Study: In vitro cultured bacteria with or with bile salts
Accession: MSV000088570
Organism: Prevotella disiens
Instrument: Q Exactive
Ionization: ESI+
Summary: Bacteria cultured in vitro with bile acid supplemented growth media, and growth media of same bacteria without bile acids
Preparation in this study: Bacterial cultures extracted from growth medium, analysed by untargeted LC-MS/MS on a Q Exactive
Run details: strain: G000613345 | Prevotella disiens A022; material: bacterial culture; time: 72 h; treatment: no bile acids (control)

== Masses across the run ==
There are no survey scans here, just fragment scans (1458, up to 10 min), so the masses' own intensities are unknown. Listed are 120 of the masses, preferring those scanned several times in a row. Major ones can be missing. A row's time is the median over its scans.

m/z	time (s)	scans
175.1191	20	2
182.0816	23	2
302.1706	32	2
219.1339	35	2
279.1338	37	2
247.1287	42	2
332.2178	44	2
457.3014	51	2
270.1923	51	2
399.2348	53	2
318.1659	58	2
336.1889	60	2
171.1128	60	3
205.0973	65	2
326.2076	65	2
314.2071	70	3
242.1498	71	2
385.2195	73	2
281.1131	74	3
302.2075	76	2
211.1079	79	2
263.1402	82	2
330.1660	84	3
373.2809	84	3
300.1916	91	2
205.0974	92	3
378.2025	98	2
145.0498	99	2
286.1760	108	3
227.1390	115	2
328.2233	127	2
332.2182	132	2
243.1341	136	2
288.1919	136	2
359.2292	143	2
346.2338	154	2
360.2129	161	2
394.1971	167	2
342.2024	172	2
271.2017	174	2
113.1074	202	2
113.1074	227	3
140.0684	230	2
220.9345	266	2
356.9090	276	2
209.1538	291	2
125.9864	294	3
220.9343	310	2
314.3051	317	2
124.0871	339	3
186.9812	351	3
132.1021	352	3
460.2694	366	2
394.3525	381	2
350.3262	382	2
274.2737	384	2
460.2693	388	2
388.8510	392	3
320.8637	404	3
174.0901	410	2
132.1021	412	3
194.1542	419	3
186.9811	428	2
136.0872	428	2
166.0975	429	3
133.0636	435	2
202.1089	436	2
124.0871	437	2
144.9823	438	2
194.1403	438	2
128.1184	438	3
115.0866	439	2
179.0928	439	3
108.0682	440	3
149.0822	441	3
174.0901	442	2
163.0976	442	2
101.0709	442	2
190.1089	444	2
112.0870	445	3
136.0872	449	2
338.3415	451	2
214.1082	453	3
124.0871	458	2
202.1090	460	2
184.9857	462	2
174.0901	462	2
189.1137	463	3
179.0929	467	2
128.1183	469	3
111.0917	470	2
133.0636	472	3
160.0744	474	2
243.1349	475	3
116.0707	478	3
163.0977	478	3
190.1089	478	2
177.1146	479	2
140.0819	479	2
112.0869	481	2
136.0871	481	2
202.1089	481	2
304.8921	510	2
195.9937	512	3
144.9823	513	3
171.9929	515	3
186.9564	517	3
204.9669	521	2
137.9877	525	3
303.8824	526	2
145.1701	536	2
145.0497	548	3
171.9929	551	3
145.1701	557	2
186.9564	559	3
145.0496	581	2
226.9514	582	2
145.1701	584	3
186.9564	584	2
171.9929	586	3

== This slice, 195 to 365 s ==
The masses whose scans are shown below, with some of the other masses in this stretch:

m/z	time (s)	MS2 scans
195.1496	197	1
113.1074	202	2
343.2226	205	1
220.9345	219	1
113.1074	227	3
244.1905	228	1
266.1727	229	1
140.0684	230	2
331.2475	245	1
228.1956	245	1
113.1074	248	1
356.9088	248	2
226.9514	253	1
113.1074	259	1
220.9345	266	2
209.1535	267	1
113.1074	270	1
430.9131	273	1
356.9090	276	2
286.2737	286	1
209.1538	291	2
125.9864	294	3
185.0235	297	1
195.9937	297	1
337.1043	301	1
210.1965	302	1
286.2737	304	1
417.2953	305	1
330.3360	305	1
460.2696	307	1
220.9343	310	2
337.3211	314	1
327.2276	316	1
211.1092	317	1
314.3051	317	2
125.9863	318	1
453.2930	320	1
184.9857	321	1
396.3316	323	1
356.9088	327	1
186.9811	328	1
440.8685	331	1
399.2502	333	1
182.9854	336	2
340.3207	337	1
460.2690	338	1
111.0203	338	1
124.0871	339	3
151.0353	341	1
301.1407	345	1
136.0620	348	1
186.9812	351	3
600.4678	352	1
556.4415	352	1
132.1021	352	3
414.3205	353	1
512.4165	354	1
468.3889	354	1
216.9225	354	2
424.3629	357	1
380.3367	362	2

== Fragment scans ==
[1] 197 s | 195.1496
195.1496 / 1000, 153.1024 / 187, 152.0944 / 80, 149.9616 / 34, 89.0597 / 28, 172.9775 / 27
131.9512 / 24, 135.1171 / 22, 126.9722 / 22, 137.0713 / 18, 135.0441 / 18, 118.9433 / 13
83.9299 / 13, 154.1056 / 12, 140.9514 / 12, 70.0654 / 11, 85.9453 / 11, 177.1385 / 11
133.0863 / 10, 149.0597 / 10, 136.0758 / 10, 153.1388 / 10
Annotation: Tentative composition C11H19N2O+. This spectrum alone may not be enough to confirm it. Confidence 0.75.
Fragment ions:
195.1496 C11H19N2O+ (precursor)
177.1385 C11H17N2+ (H2O lost)
153.1388 C9H17N2+ (C2H2O lost)
153.1024 C8H13N2O+ (C3H6 lost)
152.0944 C8H12N2O+•
137.0713 C7H9N2O+ (C4H10 lost)
136.0758 C8H10NO+ (C3H9N lost)
135.1171 C10H15+ (CH4N2O lost)
70.0654 C4H8N+

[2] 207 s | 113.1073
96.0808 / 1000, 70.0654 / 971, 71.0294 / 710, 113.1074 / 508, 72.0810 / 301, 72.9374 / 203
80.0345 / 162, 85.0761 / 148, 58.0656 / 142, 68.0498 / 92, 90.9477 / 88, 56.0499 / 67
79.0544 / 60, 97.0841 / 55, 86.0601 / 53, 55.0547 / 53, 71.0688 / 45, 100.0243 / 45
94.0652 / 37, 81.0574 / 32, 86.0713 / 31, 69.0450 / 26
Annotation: The ion is C6H13N2+. Confidence 1.00.
Fragment ions:
113.1074 C6H13N2+ (precursor)
96.0808 C6H10N+ (NH3 lost)
85.0761 C4H9N2+ (C2H4 lost)
72.0810 C4H10N+ (C2H3N lost)
70.0654 C4H8N+ (C2H5N lost)
68.0498 C4H6N+ (C2H7N lost)
58.0656 C3H8N+ (C3H5N lost)
56.0499 C3H6N+ (C3H7N lost)
55.0547 C4H7+ (C2H6N2 lost)

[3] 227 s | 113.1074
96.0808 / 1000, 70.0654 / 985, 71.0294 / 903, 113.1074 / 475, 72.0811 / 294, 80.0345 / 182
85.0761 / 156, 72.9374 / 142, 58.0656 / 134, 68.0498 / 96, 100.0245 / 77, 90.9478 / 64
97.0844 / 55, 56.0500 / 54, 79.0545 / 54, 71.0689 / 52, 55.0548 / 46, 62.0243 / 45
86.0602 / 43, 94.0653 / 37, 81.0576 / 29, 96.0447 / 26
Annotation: C6H13N2+; most likely C6H12N2 as [M+H]+. No structure assigned. Confidence 0.90.
Fragment ions:
113.1074 C6H13N2+ (precursor)
96.0808 C6H10N+ (NH3 lost)
85.0761 C4H9N2+ (C2H4 lost)
72.0811 C4H10N+ (C2H3N lost)
70.0654 C4H8N+ (C2H5N lost)
68.0498 C4H6N+ (C2H7N lost)
58.0656 C3H8N+ (C3H5N lost)
56.0500 C3H6N+ (C3H7N lost)
55.0548 C4H7+ (C2H6N2 lost)

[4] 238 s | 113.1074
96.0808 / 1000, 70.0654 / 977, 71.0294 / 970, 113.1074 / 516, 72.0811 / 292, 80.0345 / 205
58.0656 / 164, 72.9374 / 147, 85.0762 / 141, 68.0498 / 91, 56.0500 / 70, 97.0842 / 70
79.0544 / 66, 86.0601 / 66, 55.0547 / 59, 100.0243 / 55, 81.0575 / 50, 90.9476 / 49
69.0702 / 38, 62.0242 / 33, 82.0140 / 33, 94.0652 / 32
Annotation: C6H13N2+; most likely C6H12N2 as [M+H]+. No structure assigned. Confidence 0.90.
Fragment ions:
113.1074 C6H13N2+ (precursor)
96.0808 C6H10N+ (NH3 lost)
85.0762 C4H9N2+ (C2H4 lost)
72.0811 C4H10N+ (C2H3N lost)
70.0654 C4H8N+ (C2H5N lost)
68.0498 C4H6N+ (C2H7N lost)
58.0656 C3H8N+ (C3H5N lost)
56.0500 C3H6N+ (C3H7N lost)
55.0547 C4H7+ (C2H6N2 lost)

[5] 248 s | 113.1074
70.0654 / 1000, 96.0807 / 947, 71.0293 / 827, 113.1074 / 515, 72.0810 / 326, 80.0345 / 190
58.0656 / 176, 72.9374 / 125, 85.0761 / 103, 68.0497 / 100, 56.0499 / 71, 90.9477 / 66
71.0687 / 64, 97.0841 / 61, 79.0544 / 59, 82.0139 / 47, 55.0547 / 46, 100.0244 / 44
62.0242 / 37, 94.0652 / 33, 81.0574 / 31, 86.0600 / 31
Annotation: The ion is C6H13N2+. Confidence 1.00.
Fragment ions:
113.1074 C6H13N2+ (precursor)
96.0807 C6H10N+ (NH3 lost)
85.0761 C4H9N2+ (C2H4 lost)
72.0810 C4H10N+ (C2H3N lost)
70.0654 C4H8N+ (C2H5N lost)
68.0497 C4H6N+ (C2H7N lost)
58.0656 C3H8N+ (C3H5N lost)
56.0499 C3H6N+ (C3H7N lost)
55.0547 C4H7+ (C2H6N2 lost)

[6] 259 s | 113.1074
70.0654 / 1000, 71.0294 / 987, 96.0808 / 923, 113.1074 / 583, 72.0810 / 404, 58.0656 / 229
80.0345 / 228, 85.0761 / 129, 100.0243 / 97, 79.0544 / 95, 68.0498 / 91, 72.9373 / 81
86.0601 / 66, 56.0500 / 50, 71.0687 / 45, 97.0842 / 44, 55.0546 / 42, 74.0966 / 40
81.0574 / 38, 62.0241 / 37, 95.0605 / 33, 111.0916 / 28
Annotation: The ion is C6H13N2+. Confidence 1.00.
Fragment ions:
113.1074 C6H13N2+ (precursor)
96.0808 C6H10N+ (NH3 lost)
85.0761 C4H9N2+ (C2H4 lost)
74.0966 C4H12N+ (C2HN lost)
72.0810 C4H10N+ (C2H3N lost)
70.0654 C4H8N+ (C2H5N lost)
68.0498 C4H6N+ (C2H7N lost)
58.0656 C3H8N+ (C3H5N lost)
56.0500 C3H6N+ (C3H7N lost)
55.0546 C4H7+ (C2H6N2 lost)

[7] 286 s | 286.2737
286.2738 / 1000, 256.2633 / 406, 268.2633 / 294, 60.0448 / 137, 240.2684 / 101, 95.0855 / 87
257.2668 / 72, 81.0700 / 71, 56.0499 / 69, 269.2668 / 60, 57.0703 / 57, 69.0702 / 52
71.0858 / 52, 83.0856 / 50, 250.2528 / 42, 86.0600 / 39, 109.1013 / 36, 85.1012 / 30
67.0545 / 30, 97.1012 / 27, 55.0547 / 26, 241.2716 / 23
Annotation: The ion is C17H36NO2+. Confidence 1.00. Likely class: Organooxygen compounds.
Fragment ions:
286.2738 C17H36NO2+ (precursor)
268.2633 C17H34NO+ (H2O lost)
256.2633 C16H34NO+ (CH2O lost)
250.2528 C17H32N+ (2 H2O lost)
240.2684 C16H34N+ (CH2O2 lost)
109.1013 C8H13+
97.1012 C7H13+
95.0855 C7H11+
86.0600 C4H8NO+
85.1012 C6H13+
83.0856 C6H11+
81.0700 C6H9+
71.0858 C5H11+
69.0702 C5H9+
67.0545 C5H7+
60.0448 C2H6NO+
57.0703 C4H9+
56.0499 C3H6N+
55.0547 C4H7+

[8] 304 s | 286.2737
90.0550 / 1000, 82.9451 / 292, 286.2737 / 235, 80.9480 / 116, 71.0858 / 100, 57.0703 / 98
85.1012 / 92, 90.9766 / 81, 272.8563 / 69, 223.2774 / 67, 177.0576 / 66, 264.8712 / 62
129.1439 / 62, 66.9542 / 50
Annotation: C17H36NO2+; most likely C17H35NO2 as [M+H]+. No structure assigned. Confidence 0.96. Likely class: Carboxylic acids and derivatives.
Fragment ions:
286.2737 C17H36NO2+ (precursor)
90.0550 C3H8NO2+
85.1012 C6H13+
71.0858 C5H11+
57.0703 C4H9+

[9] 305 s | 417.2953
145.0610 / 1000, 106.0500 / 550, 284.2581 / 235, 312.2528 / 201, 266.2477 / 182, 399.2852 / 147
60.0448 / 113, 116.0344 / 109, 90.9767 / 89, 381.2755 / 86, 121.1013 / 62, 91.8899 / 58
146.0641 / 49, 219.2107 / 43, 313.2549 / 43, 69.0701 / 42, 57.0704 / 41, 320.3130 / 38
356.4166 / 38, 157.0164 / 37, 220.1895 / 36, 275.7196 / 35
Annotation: C21H41N2O6+; most likely C21H40N2O6 as [M+H]+. No structure assigned. Confidence 0.95. Likely class: Carboxylic acids and derivatives.
Structure candidates for C21H40N2O6 [M+H]+, most likely first:
0.15 CCCCCCCCCCCCCC(O)CC(=O)NCC(=O)NC(CO)C(=O)O (in silico)
0.06 CC(C)CCCCCCCCCCC(O)CC(=O)NCC(=O)NC(CO)C(=O)O (in silico)
0.79 something else
Fragment ions:
399.2852 C21H39N2O5+ (H2O lost)
381.2755 C21H37N2O4+ (2 H2O lost)
312.2528 C18H34NO3+
284.2581 C17H34NO2+
266.2477 C17H32NO+
219.2107 C16H27+
145.0610 C5H9N2O3+
121.1013 C9H13+
116.0344 C4H6NO3+
106.0500 C3H8NO3+
69.0701 C5H9+
60.0448 C2H6NO+
57.0704 C4H9+

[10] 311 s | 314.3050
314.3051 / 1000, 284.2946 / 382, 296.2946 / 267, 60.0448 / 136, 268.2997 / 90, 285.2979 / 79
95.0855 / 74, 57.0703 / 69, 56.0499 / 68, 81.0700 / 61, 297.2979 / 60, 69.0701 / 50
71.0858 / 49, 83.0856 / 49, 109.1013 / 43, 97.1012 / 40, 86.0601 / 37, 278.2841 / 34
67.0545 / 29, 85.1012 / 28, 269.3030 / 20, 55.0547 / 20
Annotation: The ion is C19H40NO2+. Confidence 1.00.
Structure candidates for C19H39NO2 [M+H]+, most likely first:
0.10 2-amino-1-hydroxynonadecan-3-one, CCCCCCCCCCCCCCCCC(=O)C(N)CO
0.90 something else
Fragment ions:
314.3051 C19H40NO2+ (precursor)
296.2946 C19H38NO+ (H2O lost)
284.2946 C18H38NO+ (CH2O lost)
278.2841 C19H36N+ (2 H2O lost)
268.2997 C18H38N+ (CH2O2 lost)
109.1013 C8H13+
97.1012 C7H13+
95.0855 C7H11+
86.0601 C4H8NO+
85.1012 C6H13+
83.0856 C6H11+
81.0700 C6H9+
71.0858 C5H11+
69.0701 C5H9+
67.0545 C5H7+
60.0448 C2H6NO+
57.0703 C4H9+
56.0499 C3H6N+
55.0547 C4H7+

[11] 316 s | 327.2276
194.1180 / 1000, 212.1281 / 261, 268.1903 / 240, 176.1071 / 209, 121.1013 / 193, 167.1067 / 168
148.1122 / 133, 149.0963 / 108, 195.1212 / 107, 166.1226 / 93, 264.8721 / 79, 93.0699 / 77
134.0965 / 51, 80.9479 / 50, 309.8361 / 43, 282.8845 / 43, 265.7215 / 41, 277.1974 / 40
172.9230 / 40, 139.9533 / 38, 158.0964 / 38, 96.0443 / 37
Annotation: C17H31N2O4+; most likely C17H27NO4 as [M+NH4]+. No structure assigned. Confidence 0.97.
Fragment ions:
268.1903 C15H26NO3+ (C2H5NO lost)
212.1281 C11H18NO3+
194.1180 C11H16NO2+
176.1071 C11H14NO+
167.1067 C10H15O2+
166.1226 C10H16NO+
149.0963 C10H13O+
148.1122 C10H14N+
134.0965 C9H12N+
121.1013 C9H13+
93.0699 C7H9+

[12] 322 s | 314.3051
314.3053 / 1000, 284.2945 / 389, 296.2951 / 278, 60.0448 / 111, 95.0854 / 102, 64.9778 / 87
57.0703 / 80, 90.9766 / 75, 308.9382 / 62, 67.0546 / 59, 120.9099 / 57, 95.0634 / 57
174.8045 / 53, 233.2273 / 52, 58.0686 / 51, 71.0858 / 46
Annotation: C19H40NO2+; most likely C19H39NO2 as [M+H]+. No structure assigned. Confidence 0.91.
Structure candidates for C19H39NO2 [M+H]+, most likely first:
0.16 N-(hydroxymethyl)octadecanamide, CCCCCCCCCCCCCCCCCC(=O)NCO
0.84 something else
Fragment ions:
314.3053 C19H40NO2+ (precursor)
296.2951 C19H38NO+ (H2O lost)
284.2945 C18H38NO+ (CH2O lost)
233.2273 C17H29+
95.0854 C7H11+
71.0858 C5H11+
67.0546 C5H7+
60.0448 C2H6NO+
57.0703 C4H9+

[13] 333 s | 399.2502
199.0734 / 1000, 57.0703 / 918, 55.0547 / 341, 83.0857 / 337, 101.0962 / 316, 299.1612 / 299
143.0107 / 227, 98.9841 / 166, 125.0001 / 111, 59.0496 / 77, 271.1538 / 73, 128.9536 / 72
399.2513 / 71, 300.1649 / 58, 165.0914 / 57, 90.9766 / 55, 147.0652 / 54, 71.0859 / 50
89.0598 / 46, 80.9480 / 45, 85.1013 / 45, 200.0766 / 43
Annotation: C18H39O7P, seen as [M+H]+; assigned to Tri(butoxyethyl)phosphate, CCCCOCCOP(=O)(OCCOCCCC)OCCOCCCC. Confidence 0.96. Likely class: Organic phosphoric acids and derivatives.
Structure candidates for C18H39O7P [M+H]+, most likely first:
0.96 Tri(butoxyethyl)phosphate, CCCCOCCOP(=O)(OCCOCCCC)OCCOCCCC
0.04 something else
Fragment ions:
399.2513 C18H40O7P+ (precursor)
299.1612 C12H28O6P+ (*OP(=O)(OCCOCCCC)OCCOCCCC)
199.0734 C6H16O5P+
165.0914 C10H13O2+
147.0652 C6H11O4+
143.0107 C2H8O5P+
125.0001 C2H6O4P+
101.0962 C6H13O+ (*CCOCCCC)
98.9841 H4O4P+
89.0598 C4H9O2+
85.1013 C6H13+
83.0857 C6H11+
71.0859 C5H11+
59.0496 C3H7O+
57.0703 C4H9+ (*CCCC)
55.0547 C4H7+

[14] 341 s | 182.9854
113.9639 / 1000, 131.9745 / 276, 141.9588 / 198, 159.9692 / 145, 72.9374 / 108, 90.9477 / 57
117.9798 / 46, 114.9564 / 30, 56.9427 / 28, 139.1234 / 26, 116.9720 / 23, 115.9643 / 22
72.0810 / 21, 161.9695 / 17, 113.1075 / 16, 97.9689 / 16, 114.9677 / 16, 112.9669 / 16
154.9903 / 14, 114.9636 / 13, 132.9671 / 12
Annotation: Likely inorganic or metal-containing ion. Confidence 0.80.

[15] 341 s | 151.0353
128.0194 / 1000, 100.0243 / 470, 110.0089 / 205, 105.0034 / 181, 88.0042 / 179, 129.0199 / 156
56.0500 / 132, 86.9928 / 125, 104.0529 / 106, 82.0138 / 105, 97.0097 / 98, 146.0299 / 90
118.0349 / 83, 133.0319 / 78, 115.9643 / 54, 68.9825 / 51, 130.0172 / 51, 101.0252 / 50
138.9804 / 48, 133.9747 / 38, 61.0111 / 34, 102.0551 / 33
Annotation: Probably not a sample metabolite as such: magnesium adduct ion, MgC5H7N2O2+. Confidence 0.79.

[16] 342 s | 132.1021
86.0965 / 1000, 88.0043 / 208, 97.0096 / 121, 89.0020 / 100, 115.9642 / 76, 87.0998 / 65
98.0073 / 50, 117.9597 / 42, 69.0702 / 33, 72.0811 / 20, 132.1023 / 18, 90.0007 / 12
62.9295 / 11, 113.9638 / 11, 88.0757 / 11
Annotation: C6H14NO2+; most likely C6H13NO2 as [M+H]+. No structure assigned. Confidence 1.00. Likely class: Carboxylic acids and derivatives.
Structure candidates for C6H13NO2 [M+H]+, most likely first:
0.13 Leucine, CC(C)CC(N)C(=O)O
0.06 Isoleucine, CCC(C)C(N)C(=O)O
0.04 Norleucine, CCCCC(N)C(=O)O
0.77 something else
Fragment ions:
132.1023 C6H14NO2+ (precursor)
86.0965 C5H12N+ (CH2O2 lost)

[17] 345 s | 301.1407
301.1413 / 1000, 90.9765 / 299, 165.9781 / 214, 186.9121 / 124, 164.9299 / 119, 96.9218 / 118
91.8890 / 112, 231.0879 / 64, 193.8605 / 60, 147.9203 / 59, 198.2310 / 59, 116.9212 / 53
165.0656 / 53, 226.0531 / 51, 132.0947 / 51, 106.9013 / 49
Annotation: The ion is C16H22NaO4+. Another ion of the same compound would help confirm this.

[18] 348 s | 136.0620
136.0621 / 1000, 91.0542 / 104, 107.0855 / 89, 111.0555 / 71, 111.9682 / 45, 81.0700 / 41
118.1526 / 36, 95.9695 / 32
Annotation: Tentative composition C5H6N5+. A better scan would help confirm this.

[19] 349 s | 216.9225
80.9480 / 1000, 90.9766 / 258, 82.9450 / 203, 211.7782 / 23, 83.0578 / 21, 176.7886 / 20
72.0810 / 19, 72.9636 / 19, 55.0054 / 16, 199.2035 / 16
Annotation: Probably not a sample metabolite as such: salt cluster ion, C2O2ClF3Na3+. Confidence 0.97.

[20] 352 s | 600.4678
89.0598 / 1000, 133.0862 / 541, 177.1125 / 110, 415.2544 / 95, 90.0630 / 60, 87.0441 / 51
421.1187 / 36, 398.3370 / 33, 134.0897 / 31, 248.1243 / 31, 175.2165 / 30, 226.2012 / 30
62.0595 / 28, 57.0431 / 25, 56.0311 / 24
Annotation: Likely Polidocanol, CCCCCCCCCCCCOCCOCCOCCOCCOCCOCCOCCOCCOCCO or a close isomer (C30H62O10, [M+NH4]+). Confidence 0.84. Likely class: Organooxygen compounds.
Fragment ions:
415.2544 C18H39O10+
177.1125 C8H17O4+
133.0862 C6H13O3+
89.0598 C4H9O2+
87.0441 C4H7O2+

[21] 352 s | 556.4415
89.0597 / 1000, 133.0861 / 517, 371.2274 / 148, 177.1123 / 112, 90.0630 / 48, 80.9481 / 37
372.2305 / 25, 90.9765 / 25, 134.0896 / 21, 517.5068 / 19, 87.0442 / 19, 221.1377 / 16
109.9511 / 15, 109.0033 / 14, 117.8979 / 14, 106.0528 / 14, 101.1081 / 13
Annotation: Likely Octaethylene glycol monododecyl ether, CCCCCCCCCCCCOCCOCCOCCOCCOCCOCCOCCOCCO or a close isomer (C28H58O9, [M+NH4]+). Confidence 0.74.
Fragment ions:
371.2274 C16H35O9+
177.1123 C8H17O4+
133.0861 C6H13O3+
89.0597 C4H9O2+

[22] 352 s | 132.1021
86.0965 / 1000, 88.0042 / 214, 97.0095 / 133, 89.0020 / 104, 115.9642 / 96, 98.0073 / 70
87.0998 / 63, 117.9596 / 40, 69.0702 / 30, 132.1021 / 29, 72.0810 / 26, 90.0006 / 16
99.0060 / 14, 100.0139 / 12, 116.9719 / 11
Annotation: C6H14NO2+; most likely C6H13NO2 as [M+H]+. No structure assigned. Confidence 1.00. Likely class: Carboxylic acids and derivatives.
Structure candidates for C6H13NO2 [M+H]+, most likely first:
0.13 Leucine, CC(C)CC(N)C(=O)O
0.06 Isoleucine, CCC(C)C(N)C(=O)O
0.04 Norleucine, CCCCC(N)C(=O)O
0.77 something else
Fragment ions:
132.1021 C6H14NO2+ (precursor)
86.0965 C5H12N+ (CH2O2 lost)

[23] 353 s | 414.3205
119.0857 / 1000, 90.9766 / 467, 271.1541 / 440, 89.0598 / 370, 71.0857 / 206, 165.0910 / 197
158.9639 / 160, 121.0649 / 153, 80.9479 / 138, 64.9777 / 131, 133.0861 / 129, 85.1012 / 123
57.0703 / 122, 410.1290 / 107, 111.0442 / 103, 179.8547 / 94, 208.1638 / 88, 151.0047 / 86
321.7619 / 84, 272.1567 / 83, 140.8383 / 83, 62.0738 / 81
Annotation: C23H44NO5+; most likely C23H40O5 as [M+NH4]+. No structure assigned. Confidence 0.78.
Structure candidates for C23H40O5 [M+NH4]+, most likely first:
0.13 CCCCCCC(C)(C)c1ccc(OCCOCCOCCOCCO)cc1
0.10 nonoxynol 4, CCCCCCCCCc1ccc(OCCOCCOCCOCCO)cc1
0.77 something else
Fragment ions:
271.1541 C14H23O5+
165.0910 C10H13O2+
121.0649 C8H9O+
119.0857 C9H11+
111.0442 C6H7O2+
85.1012 C6H13+
71.0857 C5H11+
57.0703 C4H9+

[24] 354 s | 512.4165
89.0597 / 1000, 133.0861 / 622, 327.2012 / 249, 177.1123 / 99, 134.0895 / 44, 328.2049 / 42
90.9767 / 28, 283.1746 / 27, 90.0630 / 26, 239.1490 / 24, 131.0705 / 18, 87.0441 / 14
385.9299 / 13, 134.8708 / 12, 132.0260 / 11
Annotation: C26H58NO8+; most likely C26H54O8 as [M+NH4]+. No structure assigned. Confidence 0.96. Likely class: Organooxygen compounds.
Fragment ions:
327.2012 C14H31O8+
177.1123 C8H17O4+
133.0861 C6H13O3+
89.0597 C4H9O2+

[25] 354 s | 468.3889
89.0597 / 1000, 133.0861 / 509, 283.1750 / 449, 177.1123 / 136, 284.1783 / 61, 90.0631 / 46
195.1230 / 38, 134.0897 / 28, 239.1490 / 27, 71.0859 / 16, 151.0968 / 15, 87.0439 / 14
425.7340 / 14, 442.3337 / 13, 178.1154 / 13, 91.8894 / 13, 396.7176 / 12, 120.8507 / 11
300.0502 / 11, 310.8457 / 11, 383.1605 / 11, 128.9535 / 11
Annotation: C24H54NO7+; most likely C24H50O7 as [M+NH4]+. No structure assigned. Confidence 0.83. Likely class: Organooxygen compounds.
Structure candidates for C24H50O7 [M+NH4]+, most likely first:
0.38 Hexaethylene glycol monododecyl ether, CCCCCCCCCCCCOCCOCCOCCOCCOCCOCCO
0.05 CCCCCCCCCCC(C)OCCOCCOCCOCCOCCOCCO (in silico)
0.57 something else
Fragment ions:
283.1750 C12H27O7+

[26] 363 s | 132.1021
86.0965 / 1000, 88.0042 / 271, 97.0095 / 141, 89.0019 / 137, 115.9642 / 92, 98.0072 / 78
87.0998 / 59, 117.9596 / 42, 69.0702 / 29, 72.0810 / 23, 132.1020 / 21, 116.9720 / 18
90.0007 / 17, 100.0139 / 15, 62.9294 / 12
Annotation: C6H14NO2+; most likely C6H13NO2 as [M+H]+. No structure assigned. Confidence 1.00. Likely class: Carboxylic acids and derivatives.
Structure candidates for C6H13NO2 [M+H]+, most likely first:
0.13 Leucine, CC(C)CC(N)C(=O)O
0.06 Isoleucine, CCC(C)C(N)C(=O)O
0.04 Norleucine, CCCCC(N)C(=O)O
0.77 something else
Fragment ions:
132.1020 C6H14NO2+ (precursor)
86.0965 C5H12N+ (CH2O2 lost)

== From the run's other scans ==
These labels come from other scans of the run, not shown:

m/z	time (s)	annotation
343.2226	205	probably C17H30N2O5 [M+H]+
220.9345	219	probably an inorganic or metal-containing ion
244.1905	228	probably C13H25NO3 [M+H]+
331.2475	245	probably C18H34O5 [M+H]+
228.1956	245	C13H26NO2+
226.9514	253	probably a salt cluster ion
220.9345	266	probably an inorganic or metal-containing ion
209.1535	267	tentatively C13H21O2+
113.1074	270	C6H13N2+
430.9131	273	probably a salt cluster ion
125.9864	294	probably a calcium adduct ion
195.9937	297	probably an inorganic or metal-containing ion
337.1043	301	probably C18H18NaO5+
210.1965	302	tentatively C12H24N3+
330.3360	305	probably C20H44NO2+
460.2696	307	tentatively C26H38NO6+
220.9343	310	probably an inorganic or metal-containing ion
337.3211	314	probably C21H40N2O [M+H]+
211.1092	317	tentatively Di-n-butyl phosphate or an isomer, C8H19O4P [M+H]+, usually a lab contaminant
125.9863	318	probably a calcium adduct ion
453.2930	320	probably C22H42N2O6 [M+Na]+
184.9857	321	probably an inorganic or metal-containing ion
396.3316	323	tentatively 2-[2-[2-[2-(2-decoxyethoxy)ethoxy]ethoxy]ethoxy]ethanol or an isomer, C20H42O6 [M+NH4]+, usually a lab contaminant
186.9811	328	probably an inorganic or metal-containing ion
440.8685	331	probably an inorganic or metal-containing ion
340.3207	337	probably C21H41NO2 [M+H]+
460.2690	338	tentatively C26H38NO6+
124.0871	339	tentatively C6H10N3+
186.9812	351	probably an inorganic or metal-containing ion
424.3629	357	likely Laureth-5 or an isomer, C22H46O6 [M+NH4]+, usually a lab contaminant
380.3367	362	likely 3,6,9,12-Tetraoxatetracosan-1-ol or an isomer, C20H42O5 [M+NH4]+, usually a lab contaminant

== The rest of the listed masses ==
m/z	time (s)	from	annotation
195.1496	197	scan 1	tentatively C11H19N2O+
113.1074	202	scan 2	C6H13N2+
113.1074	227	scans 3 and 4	probably C6H12N2 [M+H]+
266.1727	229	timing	probably [M+Na]+ of the molecule that gives 244.1905 (C13H25NO3)
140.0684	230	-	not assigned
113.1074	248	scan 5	C6H13N2+
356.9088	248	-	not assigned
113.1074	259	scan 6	C6H13N2+
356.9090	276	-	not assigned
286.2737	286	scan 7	C17H36NO2+
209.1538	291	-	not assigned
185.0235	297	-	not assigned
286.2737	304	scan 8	probably C17H35NO2 [M+H]+
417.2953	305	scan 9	probably C21H40N2O6 [M+H]+
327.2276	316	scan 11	probably C17H27NO4 [M+NH4]+
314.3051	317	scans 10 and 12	probably C19H39NO2 [M+H]+
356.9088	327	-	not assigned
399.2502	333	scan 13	Tri(butoxyethyl)phosphate, C18H39O7P [M+H]+, usually a lab contaminant
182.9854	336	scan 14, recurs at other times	probably an inorganic or metal-containing ion (perhaps background, or a peak's tail)
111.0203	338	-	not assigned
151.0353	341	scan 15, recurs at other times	probably a magnesium adduct ion (perhaps background, or a peak's tail)
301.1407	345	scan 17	probably C16H22NaO4+
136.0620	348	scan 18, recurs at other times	tentatively C5H6N5+ (perhaps background, or a peak's tail)
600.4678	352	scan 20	likely Polidocanol or an isomer, C30H62O10 [M+NH4]+, usually a lab contaminant
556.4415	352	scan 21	likely Octaethylene glycol monododecyl ether or an isomer, C28H58O9 [M+NH4]+, usually a lab contaminant
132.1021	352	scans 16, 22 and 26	probably C6H13NO2 [M+H]+
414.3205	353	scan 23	probably C23H40O5 [M+NH4]+
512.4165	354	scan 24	probably C26H54O8 [M+NH4]+, in a PEG-type series, so probably a contaminant
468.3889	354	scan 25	probably C24H50O7 [M+NH4]+, in a PEG-type series, so probably a contaminant
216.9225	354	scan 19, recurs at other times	probably a salt cluster ion (perhaps background, or a peak's tail)

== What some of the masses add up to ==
- At 228 s, 2 masses probably come from one molecule, C13H25NO3: 244.1905 [M+H]+ and 266.1727 [M+Na]+.